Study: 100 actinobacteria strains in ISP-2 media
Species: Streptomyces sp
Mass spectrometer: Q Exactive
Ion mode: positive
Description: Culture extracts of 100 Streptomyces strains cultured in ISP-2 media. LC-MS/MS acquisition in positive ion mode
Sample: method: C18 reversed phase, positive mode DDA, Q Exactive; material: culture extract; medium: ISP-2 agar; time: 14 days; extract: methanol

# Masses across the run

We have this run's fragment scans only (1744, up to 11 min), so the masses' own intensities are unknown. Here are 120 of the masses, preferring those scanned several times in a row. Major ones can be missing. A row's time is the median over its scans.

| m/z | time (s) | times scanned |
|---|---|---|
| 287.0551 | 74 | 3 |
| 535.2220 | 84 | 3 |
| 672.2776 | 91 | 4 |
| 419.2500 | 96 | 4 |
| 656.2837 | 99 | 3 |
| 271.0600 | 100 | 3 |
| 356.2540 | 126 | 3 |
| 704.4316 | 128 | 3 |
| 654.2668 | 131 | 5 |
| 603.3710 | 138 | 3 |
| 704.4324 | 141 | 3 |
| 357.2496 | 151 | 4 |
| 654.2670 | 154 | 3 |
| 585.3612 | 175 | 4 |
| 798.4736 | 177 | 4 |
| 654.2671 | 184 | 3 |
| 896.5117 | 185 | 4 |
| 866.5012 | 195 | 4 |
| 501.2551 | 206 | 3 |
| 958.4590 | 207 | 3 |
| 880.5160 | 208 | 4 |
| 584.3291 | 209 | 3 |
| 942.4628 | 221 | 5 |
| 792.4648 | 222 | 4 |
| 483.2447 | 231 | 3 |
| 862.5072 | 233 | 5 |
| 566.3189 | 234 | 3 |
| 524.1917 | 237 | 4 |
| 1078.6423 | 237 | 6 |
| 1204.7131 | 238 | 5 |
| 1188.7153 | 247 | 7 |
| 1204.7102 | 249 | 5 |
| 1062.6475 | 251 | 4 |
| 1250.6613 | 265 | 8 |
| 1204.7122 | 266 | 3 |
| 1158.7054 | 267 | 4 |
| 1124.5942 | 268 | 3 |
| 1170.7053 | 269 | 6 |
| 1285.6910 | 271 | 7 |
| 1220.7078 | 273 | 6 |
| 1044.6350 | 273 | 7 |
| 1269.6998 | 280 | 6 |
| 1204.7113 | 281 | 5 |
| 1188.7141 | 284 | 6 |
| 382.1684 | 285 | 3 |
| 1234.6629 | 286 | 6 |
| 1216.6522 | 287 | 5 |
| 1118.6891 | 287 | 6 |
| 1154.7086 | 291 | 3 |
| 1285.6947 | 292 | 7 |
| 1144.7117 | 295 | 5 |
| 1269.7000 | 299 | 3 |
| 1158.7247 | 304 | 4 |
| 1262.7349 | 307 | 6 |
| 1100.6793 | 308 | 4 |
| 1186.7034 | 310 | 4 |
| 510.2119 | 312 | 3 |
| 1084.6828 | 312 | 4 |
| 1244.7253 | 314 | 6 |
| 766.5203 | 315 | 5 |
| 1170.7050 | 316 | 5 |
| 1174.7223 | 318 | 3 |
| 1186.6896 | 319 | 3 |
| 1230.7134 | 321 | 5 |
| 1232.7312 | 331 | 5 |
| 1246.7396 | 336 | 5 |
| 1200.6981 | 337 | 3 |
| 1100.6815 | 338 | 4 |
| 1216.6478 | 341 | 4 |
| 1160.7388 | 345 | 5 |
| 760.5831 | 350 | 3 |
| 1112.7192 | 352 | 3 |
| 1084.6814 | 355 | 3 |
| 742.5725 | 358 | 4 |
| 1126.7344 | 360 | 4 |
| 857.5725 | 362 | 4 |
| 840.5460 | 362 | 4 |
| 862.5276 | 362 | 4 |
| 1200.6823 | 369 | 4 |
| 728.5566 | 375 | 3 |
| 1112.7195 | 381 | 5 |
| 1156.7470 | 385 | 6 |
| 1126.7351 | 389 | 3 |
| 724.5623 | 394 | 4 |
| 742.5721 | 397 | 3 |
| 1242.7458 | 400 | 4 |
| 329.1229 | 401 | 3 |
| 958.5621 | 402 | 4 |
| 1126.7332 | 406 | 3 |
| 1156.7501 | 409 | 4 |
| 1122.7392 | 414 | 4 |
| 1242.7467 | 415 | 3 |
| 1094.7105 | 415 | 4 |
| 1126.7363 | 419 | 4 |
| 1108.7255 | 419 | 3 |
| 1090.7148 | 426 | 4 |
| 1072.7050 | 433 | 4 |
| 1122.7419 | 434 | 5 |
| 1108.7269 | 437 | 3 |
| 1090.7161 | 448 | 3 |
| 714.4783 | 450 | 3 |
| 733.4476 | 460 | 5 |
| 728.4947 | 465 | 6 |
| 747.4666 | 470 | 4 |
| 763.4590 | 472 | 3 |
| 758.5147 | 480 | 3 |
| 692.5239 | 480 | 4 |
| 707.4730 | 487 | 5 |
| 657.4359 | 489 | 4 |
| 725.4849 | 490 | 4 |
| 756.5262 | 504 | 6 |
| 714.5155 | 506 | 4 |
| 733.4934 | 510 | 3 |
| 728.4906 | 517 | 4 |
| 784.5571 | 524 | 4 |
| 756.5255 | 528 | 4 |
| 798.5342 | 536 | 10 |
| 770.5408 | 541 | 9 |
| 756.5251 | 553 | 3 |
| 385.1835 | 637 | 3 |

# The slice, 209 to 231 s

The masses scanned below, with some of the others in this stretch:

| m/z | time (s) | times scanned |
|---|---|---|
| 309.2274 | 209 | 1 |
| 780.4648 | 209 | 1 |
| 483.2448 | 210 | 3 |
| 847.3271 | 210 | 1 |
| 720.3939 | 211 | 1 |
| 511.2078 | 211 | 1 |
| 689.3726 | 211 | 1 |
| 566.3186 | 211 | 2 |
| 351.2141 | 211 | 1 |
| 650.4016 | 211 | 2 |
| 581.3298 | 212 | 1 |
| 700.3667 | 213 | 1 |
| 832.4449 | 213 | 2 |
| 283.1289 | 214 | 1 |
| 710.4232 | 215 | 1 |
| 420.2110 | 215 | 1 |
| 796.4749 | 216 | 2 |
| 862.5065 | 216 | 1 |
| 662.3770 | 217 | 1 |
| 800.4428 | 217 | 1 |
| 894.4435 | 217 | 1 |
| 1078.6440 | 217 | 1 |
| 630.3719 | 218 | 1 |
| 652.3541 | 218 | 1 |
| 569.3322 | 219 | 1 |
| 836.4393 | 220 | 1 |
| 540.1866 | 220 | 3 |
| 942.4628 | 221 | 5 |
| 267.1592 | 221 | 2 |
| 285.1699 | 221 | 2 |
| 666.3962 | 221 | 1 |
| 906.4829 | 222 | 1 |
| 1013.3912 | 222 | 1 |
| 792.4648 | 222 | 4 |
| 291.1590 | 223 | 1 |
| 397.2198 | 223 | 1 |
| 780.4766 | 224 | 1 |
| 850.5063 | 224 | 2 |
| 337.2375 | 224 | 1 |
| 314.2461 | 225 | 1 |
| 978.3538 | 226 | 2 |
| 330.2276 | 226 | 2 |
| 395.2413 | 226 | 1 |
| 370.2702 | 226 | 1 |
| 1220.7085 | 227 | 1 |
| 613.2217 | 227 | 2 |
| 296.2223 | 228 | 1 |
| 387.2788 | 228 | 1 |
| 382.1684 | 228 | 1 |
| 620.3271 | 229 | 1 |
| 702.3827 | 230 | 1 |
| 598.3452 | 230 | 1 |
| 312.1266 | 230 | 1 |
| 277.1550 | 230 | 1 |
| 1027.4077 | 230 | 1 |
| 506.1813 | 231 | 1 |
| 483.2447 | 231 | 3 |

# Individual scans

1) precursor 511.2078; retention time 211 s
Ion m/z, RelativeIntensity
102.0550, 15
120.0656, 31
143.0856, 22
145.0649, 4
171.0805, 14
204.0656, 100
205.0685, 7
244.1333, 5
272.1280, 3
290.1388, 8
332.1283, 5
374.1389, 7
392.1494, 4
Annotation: Tentative formulas, best first: C27H31N2O8+, score 0.77. Assuming C27H31N2O8+: fragments: 374.1389 C23H20NO4+, 332.1283 C21H18NO3+, 290.1388 C16H20NO4+, 244.1333 C15H18NO2+, 204.0656 C11H10NO3+, 171.0805 C12H11O+, 145.0649 C10H9O+, 143.0856 C11H11+, 120.0656 C4H10NO3+, 102.0550 C4H8NO2+.

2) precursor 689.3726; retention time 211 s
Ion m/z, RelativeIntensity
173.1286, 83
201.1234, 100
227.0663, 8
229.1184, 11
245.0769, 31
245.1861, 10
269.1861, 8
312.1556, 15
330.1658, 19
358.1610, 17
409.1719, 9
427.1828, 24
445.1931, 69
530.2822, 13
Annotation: Best ion formula, uncertain: C30H53N6O12+.
Structure candidates for C30H52N6O12 [M+H]+, most likely first: CC(C)CC(NC(=O)C(CO)NC(=O)C(CC(C)C)NC(=O)C(CCC(=O)O)NC(=O)C(CC(C)C)NC(=O)C(N)CC(=O)O)C(=O)O: 0.13; other: 0.87
Fragment ions: 530.2822 C23H40N5O9+; 445.1931 C18H29N4O9+; 358.1610 C15H24N3O7+; 330.1658 C14H24N3O6+; 312.1556 C14H22N3O5+; 269.1861 C14H25N2O3+; 245.1861 C12H25N2O3+; 245.0769 C9H13N2O6+; 229.1184 C10H17N2O4+; 227.0663 C9H11N2O5+; 201.1234 C9H17N2O3+; 173.1286 C8H17N2O2+

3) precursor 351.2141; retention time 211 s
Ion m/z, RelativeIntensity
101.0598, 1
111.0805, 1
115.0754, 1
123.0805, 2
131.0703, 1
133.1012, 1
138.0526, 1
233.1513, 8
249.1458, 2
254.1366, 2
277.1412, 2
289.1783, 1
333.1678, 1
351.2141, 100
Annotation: By mass alone: 133.1012 C10H13+, 131.0703 C6H11O3+, 123.0805 C8H11O+, 115.0754 C6H11O2+, 111.0805 C7H11O+, 101.0598 C5H9O2+.

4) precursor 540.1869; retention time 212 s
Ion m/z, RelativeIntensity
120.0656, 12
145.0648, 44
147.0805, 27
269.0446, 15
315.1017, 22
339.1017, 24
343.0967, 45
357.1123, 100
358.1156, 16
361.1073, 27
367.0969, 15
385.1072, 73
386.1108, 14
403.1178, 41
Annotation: Best ion formula, uncertain: C28H30NO10+. A better scan would help confirm this.
Fragment ions: 403.1178 C24H19O6+; 361.1073 C22H17O5+; 357.1123 C23H17O4+; 343.0967 C22H15O4+; 315.1017 C21H15O3+; 269.0446 C15H9O5+; 147.0805 C10H11O+; 145.0648 C10H9O+; 120.0656 C4H10NO3+

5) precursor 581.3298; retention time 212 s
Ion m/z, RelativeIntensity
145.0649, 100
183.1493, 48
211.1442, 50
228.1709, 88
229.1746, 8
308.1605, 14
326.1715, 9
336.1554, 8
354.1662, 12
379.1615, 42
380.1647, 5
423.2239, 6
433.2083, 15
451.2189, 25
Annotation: Best ion formula, uncertain: C27H45N6O8+.
Fragment ions: 451.2189 C21H31N4O7+; 433.2083 C21H29N4O6+; 423.2239 C20H31N4O6+; 379.1615 C17H23N4O6+; 354.1662 C16H24N3O6+; 336.1554 C16H22N3O5+; 326.1715 C15H24N3O5+; 308.1605 C15H22N3O4+; 228.1709 C11H22N3O2+; 211.1442 C11H19N2O2+; 183.1493 C10H19N2O+; 145.0649 C10H9O+

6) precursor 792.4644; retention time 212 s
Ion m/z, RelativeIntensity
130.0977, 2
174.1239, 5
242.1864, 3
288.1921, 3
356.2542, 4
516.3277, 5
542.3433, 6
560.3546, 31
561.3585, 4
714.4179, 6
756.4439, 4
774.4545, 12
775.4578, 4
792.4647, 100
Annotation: Mass differences fit H2O to 774.4545, 2 H2O to 756.4439, C6H6 to 714.4179. By mass alone: 174.1239 C7H16N3O2+, 130.0977 C5H12N3O+.

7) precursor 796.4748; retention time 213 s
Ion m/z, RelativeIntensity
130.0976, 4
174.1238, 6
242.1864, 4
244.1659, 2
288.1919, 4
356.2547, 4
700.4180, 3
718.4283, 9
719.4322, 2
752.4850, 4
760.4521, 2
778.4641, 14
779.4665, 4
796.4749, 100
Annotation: Mass differences fit H2O to 778.4641, 2 H2O to 760.4521, CO2 to 752.4850, C6H6 to 718.4283. By mass alone: 174.1238 C7H16N3O2+, 130.0976 C5H12N3O+.

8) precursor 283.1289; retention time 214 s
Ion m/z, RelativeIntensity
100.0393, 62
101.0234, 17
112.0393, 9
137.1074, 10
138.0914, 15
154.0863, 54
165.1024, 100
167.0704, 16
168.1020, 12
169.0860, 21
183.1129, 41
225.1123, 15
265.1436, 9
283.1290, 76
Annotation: Composition C13H19N2O5+; not identified further.
Fragment ions: 283.1290 C13H19N2O5+ precursor; 225.1123 C12H17O4+ loss of CH2N2O; 183.1129 C9H15N2O2+; 169.0860 C9H13O3+; 168.1020 C9H14NO2+; 167.0704 C9H11O3+; 165.1024 C9H13N2O+; 154.0863 C8H12NO2+; 138.0914 C8H12NO+; 137.1074 C8H13N2+; 112.0393 C5H6NO2+; 101.0234 C4H5O3+; 100.0393 C4H6NO2+

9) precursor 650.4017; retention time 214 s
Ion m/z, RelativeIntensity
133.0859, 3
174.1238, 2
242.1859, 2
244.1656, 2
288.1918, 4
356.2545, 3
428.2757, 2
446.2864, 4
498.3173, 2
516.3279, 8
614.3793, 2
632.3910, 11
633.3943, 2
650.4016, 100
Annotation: Mass differences fit H2O to 632.3910, 2 H2O to 614.3793. Tentative formulas, best first: C34H56N3O9+, score 0.65. The first would be C34H55N3O9 as [M+H]+. Assuming C34H56N3O9+: assigned product ions: 632.3910 C34H54N3O8+, 614.3793 C34H52N3O7+, 516.3279 C25H46N3O8+, 498.3173 C25H44N3O7+, 446.2864 C21H40N3O7+, 428.2757 C21H38N3O6+, 356.2545 C18H34N3O4+, 288.1918 C13H26N3O4+, 244.1656 C11H22N3O3+, 242.1859 C12H24N3O2+, 174.1238 C7H16N3O2+.

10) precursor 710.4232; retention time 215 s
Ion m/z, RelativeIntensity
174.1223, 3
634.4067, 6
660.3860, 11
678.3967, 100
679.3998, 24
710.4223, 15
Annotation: Best ion formula, uncertain: C39H61NNaO9+.
Fragment ions: 710.4223 C39H61NNaO9+ precursor; 678.3967 C38H57NNaO8+ loss of CH4O; 634.4067 C37H57NNaO6+ loss of C2H4O3

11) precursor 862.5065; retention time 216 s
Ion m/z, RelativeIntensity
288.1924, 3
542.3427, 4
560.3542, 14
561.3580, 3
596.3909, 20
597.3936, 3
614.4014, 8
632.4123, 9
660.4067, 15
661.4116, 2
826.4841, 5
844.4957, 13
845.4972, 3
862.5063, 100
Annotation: Mass differences fit H2O to 844.4957, 2 H2O to 826.4841.

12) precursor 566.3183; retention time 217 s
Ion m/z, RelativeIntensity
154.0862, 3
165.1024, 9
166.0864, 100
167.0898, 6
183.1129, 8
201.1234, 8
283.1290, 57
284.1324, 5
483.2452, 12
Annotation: Composition C27H44N5O8+; not identified further. This ion alone may not settle the call.
Fragment ions: 483.2452 C22H35N4O8+ loss of C5H9N; 283.1290 C13H19N2O5+; 201.1234 C9H17N2O3+; 183.1129 C9H15N2O2+; 166.0864 C9H12NO2+; 165.1024 C9H13N2O+

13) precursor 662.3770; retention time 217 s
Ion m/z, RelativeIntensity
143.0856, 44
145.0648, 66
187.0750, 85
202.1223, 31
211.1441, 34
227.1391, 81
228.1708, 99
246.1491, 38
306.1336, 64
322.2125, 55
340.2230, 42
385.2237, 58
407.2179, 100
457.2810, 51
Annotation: By mass alone: 143.0856 C11H11+.

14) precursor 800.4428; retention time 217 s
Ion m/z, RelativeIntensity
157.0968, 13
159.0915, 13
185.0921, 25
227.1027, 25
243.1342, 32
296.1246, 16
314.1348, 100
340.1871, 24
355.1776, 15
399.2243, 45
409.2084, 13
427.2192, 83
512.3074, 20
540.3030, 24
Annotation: By mass alone: 159.0915 C10H11N2+, 157.0968 C7H13N2O2+.

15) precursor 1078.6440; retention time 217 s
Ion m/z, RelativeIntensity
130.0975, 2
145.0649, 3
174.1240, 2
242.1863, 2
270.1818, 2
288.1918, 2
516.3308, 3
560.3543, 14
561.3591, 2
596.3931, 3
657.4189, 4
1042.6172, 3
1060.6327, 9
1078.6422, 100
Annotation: Mass differences fit H2O to 1060.6327. By mass alone: 174.1240 C7H16N3O2+, 130.0975 C5H12N3O+.

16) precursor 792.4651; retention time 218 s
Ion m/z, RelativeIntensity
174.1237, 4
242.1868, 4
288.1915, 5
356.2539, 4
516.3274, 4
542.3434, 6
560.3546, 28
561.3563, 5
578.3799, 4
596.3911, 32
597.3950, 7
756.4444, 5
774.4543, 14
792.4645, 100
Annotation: Mass differences fit H2O to 774.4543, 2 H2O to 756.4444. By mass alone: 174.1237 C7H16N3O2+.

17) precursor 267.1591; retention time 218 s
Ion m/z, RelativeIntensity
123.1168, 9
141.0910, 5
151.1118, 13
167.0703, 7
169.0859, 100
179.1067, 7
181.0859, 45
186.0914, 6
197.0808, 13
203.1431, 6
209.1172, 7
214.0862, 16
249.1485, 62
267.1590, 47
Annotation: Composition C15H23O4+; not identified further.
Fragment ions: 267.1590 C15H23O4+ precursor; 249.1485 C15H21O3+ loss of H2O; 209.1172 C12H17O3+ loss of C3H6O; 203.1431 C14H19O+ loss of CH2O2 + H2O; 197.0808 C10H13O4+ loss of C5H10; 181.0859 C10H13O3+ loss of C5H10O; 179.1067 C11H15O2+ loss of C4H8O2; 169.0859 C9H13O3+ loss of C6H10O; 167.0703 C9H11O3+; 151.1118 C10H15O+; 141.0910 C8H13O2+; 123.1168 C9H15+

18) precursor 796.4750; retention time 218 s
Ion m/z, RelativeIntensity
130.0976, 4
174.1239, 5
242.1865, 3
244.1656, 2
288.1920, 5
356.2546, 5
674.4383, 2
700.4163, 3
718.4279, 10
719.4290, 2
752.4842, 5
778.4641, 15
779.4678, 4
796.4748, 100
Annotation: Mass differences fit H2O to 778.4641, CO2 to 752.4842, C6H6 to 718.4279. By mass alone: 174.1239 C7H16N3O2+, 130.0976 C5H12N3O+.

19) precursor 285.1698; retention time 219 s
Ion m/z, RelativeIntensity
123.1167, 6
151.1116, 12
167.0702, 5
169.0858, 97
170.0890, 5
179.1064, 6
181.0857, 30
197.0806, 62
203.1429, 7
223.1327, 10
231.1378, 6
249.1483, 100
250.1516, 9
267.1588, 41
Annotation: Composition C15H25O5+; not identified further.
Fragment ions: 267.1588 C15H23O4+ loss of H2O; 249.1483 C15H21O3+ loss of 2 H2O; 231.1378 C15H19O2+ loss of 3 H2O; 223.1327 C13H19O3+ loss of C2H6O2; 203.1429 C14H19O+; 197.0806 C10H13O4+ loss of C5H12O; 181.0857 C10H13O3+; 179.1064 C11H15O2+; 169.0858 C9H13O3+; 167.0702 C9H11O3+; 151.1116 C10H15O+; 123.1167 C9H15+

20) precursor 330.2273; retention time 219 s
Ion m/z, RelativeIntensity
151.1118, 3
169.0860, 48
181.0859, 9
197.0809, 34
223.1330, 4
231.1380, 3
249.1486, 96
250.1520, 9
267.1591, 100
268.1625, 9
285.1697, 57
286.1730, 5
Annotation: C17H32NO5+; most likely C17H28O5 as [M+NH4]+. No structure assigned.
Fragment ions: 285.1697 C15H25O5+ loss of C2H7N; 267.1591 C15H23O4+; 249.1486 C15H21O3+; 181.0859 C10H13O3+; 169.0860 C9H13O3+

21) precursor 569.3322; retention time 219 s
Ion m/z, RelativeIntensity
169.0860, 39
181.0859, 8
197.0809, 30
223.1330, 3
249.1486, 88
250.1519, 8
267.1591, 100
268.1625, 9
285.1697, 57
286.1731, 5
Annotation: Best ion formula, uncertain: C30H49O10+.
Fragment ions: 285.1697 C15H25O5+; 267.1591 C15H23O4+; 249.1486 C15H21O3+; 197.0809 C10H13O4+; 181.0859 C10H13O3+; 169.0860 C9H13O3+

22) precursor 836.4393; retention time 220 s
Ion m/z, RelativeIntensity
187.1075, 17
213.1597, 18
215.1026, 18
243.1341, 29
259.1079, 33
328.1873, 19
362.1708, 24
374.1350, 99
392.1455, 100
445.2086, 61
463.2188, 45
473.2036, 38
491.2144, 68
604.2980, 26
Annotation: No annotation.

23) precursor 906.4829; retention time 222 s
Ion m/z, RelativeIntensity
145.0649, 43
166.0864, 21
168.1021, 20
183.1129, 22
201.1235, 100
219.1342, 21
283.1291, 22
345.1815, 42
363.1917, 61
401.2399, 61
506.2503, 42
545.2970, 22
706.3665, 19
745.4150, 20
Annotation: Best ion formula, uncertain: C47H72NO16+.
Fragment ions: 745.4150 C41H61O12+; 706.3665 C33H56NO15+; 545.2970 C27H45O11+; 506.2503 C27H38O9+•; 401.2399 C20H35NO7+•; 168.1021 C9H14NO2+; 166.0864 C9H12NO2+; 145.0649 C10H9O+

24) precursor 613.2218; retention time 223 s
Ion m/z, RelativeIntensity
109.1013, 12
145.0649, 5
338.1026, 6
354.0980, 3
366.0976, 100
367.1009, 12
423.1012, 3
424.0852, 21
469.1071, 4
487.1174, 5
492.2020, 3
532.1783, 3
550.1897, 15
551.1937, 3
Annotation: Tentative formulas, best first: C31H37N2O9S+, score 0.53. The first would be C31H36N2O9S as [M+H]+. Assuming C31H37N2O9S+: assigned product ions: 550.1897 C30H32NO7S+, 487.1174 C23H23N2O8S+, 424.0852 C22H18NO6S+, 366.0976 C20H16NO6+, 338.1026 C19H16NO5+, 145.0649 C10H9O+, 109.1013 C8H13+.

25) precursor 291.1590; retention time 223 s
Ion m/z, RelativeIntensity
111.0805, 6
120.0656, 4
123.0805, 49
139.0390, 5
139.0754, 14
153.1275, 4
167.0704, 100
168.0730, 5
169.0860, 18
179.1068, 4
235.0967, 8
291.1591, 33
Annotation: Composition C17H23O4+; not identified further.
Structure candidates for C17H22O4 [M+H]+, most likely first: CC=C(C)C=C(C)C(=O)C(C)c1oc(=O)c(C)c(O)c1C (in silico): 0.16; other: 0.84
Fragment ions: 291.1591 C17H23O4+ precursor; 235.0967 C13H15O4+ loss of C4H8; 179.1068 C11H15O2+; 169.0860 C9H13O3+; 167.0704 C9H11O3+; 139.0754 C8H11O2+; 139.0390 C7H7O3+; 123.0805 C8H11O+; 111.0805 C7H11O+

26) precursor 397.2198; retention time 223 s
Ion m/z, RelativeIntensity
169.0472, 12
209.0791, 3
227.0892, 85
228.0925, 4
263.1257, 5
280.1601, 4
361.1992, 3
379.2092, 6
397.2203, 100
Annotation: Best ion formula, uncertain: C19H34NaO7+.
Fragment ions: 397.2203 C19H34NaO7+ precursor; 379.2092 C19H32NaO6+ loss of H2O; 263.1257 C13H20NaO4+; 227.0892 C9H16NaO5+; 169.0472 C6H10NaO4+

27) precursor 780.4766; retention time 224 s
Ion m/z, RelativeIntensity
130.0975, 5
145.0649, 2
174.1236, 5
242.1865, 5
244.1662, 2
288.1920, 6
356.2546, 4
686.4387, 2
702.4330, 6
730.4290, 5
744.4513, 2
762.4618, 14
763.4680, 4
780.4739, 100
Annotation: By mass alone: 174.1236 C7H16N3O2+, 130.0975 C5H12N3O+.

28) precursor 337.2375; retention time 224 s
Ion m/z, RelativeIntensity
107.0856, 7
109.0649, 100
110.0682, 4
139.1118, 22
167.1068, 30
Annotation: Composition C20H33O4+; not identified further.
Fragment ions: 167.1068 C10H15O2+; 139.1118 C9H15O+; 109.0649 C7H9O+; 107.0856 C8H11+

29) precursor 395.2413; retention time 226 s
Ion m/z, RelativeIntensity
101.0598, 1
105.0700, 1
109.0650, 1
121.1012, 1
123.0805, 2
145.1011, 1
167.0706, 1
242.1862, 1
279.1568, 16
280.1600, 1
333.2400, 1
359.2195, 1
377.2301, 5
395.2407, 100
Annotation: Mass differences fit H2O to 377.2301. By mass alone: 167.0706 C9H11O3+, 145.1011 C11H13+, 123.0805 C8H11O+, 121.1012 C9H13+, 109.0650 C7H9O+, 105.0700 C8H9+, 101.0598 C5H9O2+.

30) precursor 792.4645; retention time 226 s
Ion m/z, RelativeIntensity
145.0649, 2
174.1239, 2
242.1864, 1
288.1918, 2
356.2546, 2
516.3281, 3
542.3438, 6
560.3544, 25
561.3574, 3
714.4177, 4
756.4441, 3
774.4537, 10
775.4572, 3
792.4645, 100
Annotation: Mass differences fit H2O to 774.4537, 2 H2O to 756.4441, C6H6 to 714.4177. By mass alone: 174.1239 C7H16N3O2+.

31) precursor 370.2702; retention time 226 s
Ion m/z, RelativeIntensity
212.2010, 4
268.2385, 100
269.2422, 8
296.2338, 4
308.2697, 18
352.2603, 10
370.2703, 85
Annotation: Best ion formula, uncertain: C19H36N3O4+.
Fragment ions: 370.2703 C19H36N3O4+ precursor; 352.2603 C19H34N3O3+ loss of H2O; 308.2697 C18H34N3O+ loss of CH2O3; 296.2338 C16H30N3O2+ loss of C3H6O2; 268.2385 C15H30N3O+; 212.2010 C13H26NO+

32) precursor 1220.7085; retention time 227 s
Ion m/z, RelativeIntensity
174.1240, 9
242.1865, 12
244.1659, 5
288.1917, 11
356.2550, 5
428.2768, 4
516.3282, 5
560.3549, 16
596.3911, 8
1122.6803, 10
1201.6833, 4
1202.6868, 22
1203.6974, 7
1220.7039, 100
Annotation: By mass alone: 174.1240 C7H16N3O2+.

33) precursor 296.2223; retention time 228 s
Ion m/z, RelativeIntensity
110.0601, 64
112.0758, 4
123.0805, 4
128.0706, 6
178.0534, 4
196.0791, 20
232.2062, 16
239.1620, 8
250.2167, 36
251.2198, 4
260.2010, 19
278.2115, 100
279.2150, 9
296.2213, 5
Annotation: Composition C17H30NO3+; not identified further.
Fragment ions: 296.2213 C17H30NO3+ precursor; 278.2115 C17H28NO2+ loss of H2O; 260.2010 C17H26NO+ loss of 2 H2O; 250.2167 C16H28NO+ loss of CH2O2; 232.2062 C16H26N+ loss of CH2O2 + H2O; 128.0706 C6H10NO2+; 123.0805 C8H11O+; 112.0758 C6H10NO+; 110.0601 C6H8NO+

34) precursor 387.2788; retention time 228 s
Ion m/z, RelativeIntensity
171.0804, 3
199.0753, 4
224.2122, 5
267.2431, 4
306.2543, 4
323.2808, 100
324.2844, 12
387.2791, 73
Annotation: Tentative formulas, best first: C19H39N4O2S+, score 0.64. The first would be C19H38N4O2S as [M+H]+. Assuming C19H39N4O2S+: assigned ions: 323.2808 C18H35N4O+, 306.2543 C18H32N3O+, 224.2122 C13H26N3+.

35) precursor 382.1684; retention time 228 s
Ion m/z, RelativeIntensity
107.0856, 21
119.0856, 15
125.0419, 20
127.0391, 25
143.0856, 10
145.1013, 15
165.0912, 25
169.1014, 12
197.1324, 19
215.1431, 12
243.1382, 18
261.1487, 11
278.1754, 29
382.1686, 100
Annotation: C19H28NO5S+; most likely C19H27NO5S as [M+H]+. No structure assigned.
Fragment ions: 382.1686 C19H28NO5S+ precursor; 278.1754 C16H24NO3+; 261.1487 C16H21O3+; 243.1382 C16H19O2+; 215.1431 C15H19O+; 197.1324 C15H17+; 169.1014 C13H13+; 165.0912 C10H13O2+; 145.1013 C11H13+; 143.0856 C11H11+; 127.0391 C6H7O3+; 125.0419 C7H9S+; 119.0856 C9H11+; 107.0856 C8H11+

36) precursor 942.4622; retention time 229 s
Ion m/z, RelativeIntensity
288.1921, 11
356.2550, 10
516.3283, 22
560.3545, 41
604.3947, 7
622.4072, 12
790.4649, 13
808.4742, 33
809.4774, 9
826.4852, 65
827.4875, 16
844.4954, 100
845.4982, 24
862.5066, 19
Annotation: Mass differences fit SO3 to 862.5066.

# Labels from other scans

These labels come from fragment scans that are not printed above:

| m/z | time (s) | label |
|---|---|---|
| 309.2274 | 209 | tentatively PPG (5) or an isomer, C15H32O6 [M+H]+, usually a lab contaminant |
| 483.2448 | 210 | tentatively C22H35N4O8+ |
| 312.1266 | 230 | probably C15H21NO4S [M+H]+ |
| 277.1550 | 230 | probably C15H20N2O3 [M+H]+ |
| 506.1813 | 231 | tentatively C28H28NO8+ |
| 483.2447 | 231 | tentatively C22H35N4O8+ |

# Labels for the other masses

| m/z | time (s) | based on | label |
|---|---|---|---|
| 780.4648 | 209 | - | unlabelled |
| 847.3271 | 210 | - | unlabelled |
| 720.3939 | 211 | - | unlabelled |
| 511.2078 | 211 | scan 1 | unlabelled |
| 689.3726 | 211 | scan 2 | tentatively C30H53N6O12+ |
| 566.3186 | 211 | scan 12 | probably C27H44N5O8+ |
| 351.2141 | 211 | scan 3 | unlabelled |
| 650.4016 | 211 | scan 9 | unlabelled |
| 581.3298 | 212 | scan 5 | tentatively C27H45N6O8+ |
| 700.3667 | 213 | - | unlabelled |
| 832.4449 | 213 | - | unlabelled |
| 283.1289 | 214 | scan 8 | C13H19N2O5+ |
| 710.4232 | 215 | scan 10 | tentatively C39H61NNaO9+ |
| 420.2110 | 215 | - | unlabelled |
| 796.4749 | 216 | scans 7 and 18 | unlabelled |
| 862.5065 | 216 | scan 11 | unlabelled |
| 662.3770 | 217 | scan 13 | unlabelled |
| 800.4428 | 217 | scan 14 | unlabelled |
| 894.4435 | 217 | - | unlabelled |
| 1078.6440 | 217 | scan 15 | unlabelled |
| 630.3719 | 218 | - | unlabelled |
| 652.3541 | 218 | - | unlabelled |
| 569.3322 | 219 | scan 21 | tentatively C30H49O10+ |
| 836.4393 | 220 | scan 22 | unlabelled |
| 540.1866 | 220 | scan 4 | tentatively C28H30NO10+ |
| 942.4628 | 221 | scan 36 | unlabelled |
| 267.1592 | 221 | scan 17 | C15H23O4+ |
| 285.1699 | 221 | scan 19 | C15H25O5+ |
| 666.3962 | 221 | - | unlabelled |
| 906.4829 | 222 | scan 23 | tentatively C47H72NO16+ |
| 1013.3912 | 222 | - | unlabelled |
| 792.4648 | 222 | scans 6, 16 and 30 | unlabelled |
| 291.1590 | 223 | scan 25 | C17H23O4+ |
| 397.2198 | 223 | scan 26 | tentatively C19H34NaO7+ |
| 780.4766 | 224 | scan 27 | unlabelled |
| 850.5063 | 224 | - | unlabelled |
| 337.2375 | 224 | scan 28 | C20H33O4+ |
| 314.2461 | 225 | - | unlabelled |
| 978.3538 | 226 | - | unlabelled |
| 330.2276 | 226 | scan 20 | probably C17H28O5 [M+NH4]+ |
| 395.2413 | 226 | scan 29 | unlabelled |
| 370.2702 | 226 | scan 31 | tentatively C19H36N3O4+ |
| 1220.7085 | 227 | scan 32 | unlabelled |
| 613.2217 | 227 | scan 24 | unlabelled |
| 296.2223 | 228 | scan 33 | C17H30NO3+ |
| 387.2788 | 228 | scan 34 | unlabelled |
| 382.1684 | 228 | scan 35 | probably C19H27NO5S [M+H]+ |
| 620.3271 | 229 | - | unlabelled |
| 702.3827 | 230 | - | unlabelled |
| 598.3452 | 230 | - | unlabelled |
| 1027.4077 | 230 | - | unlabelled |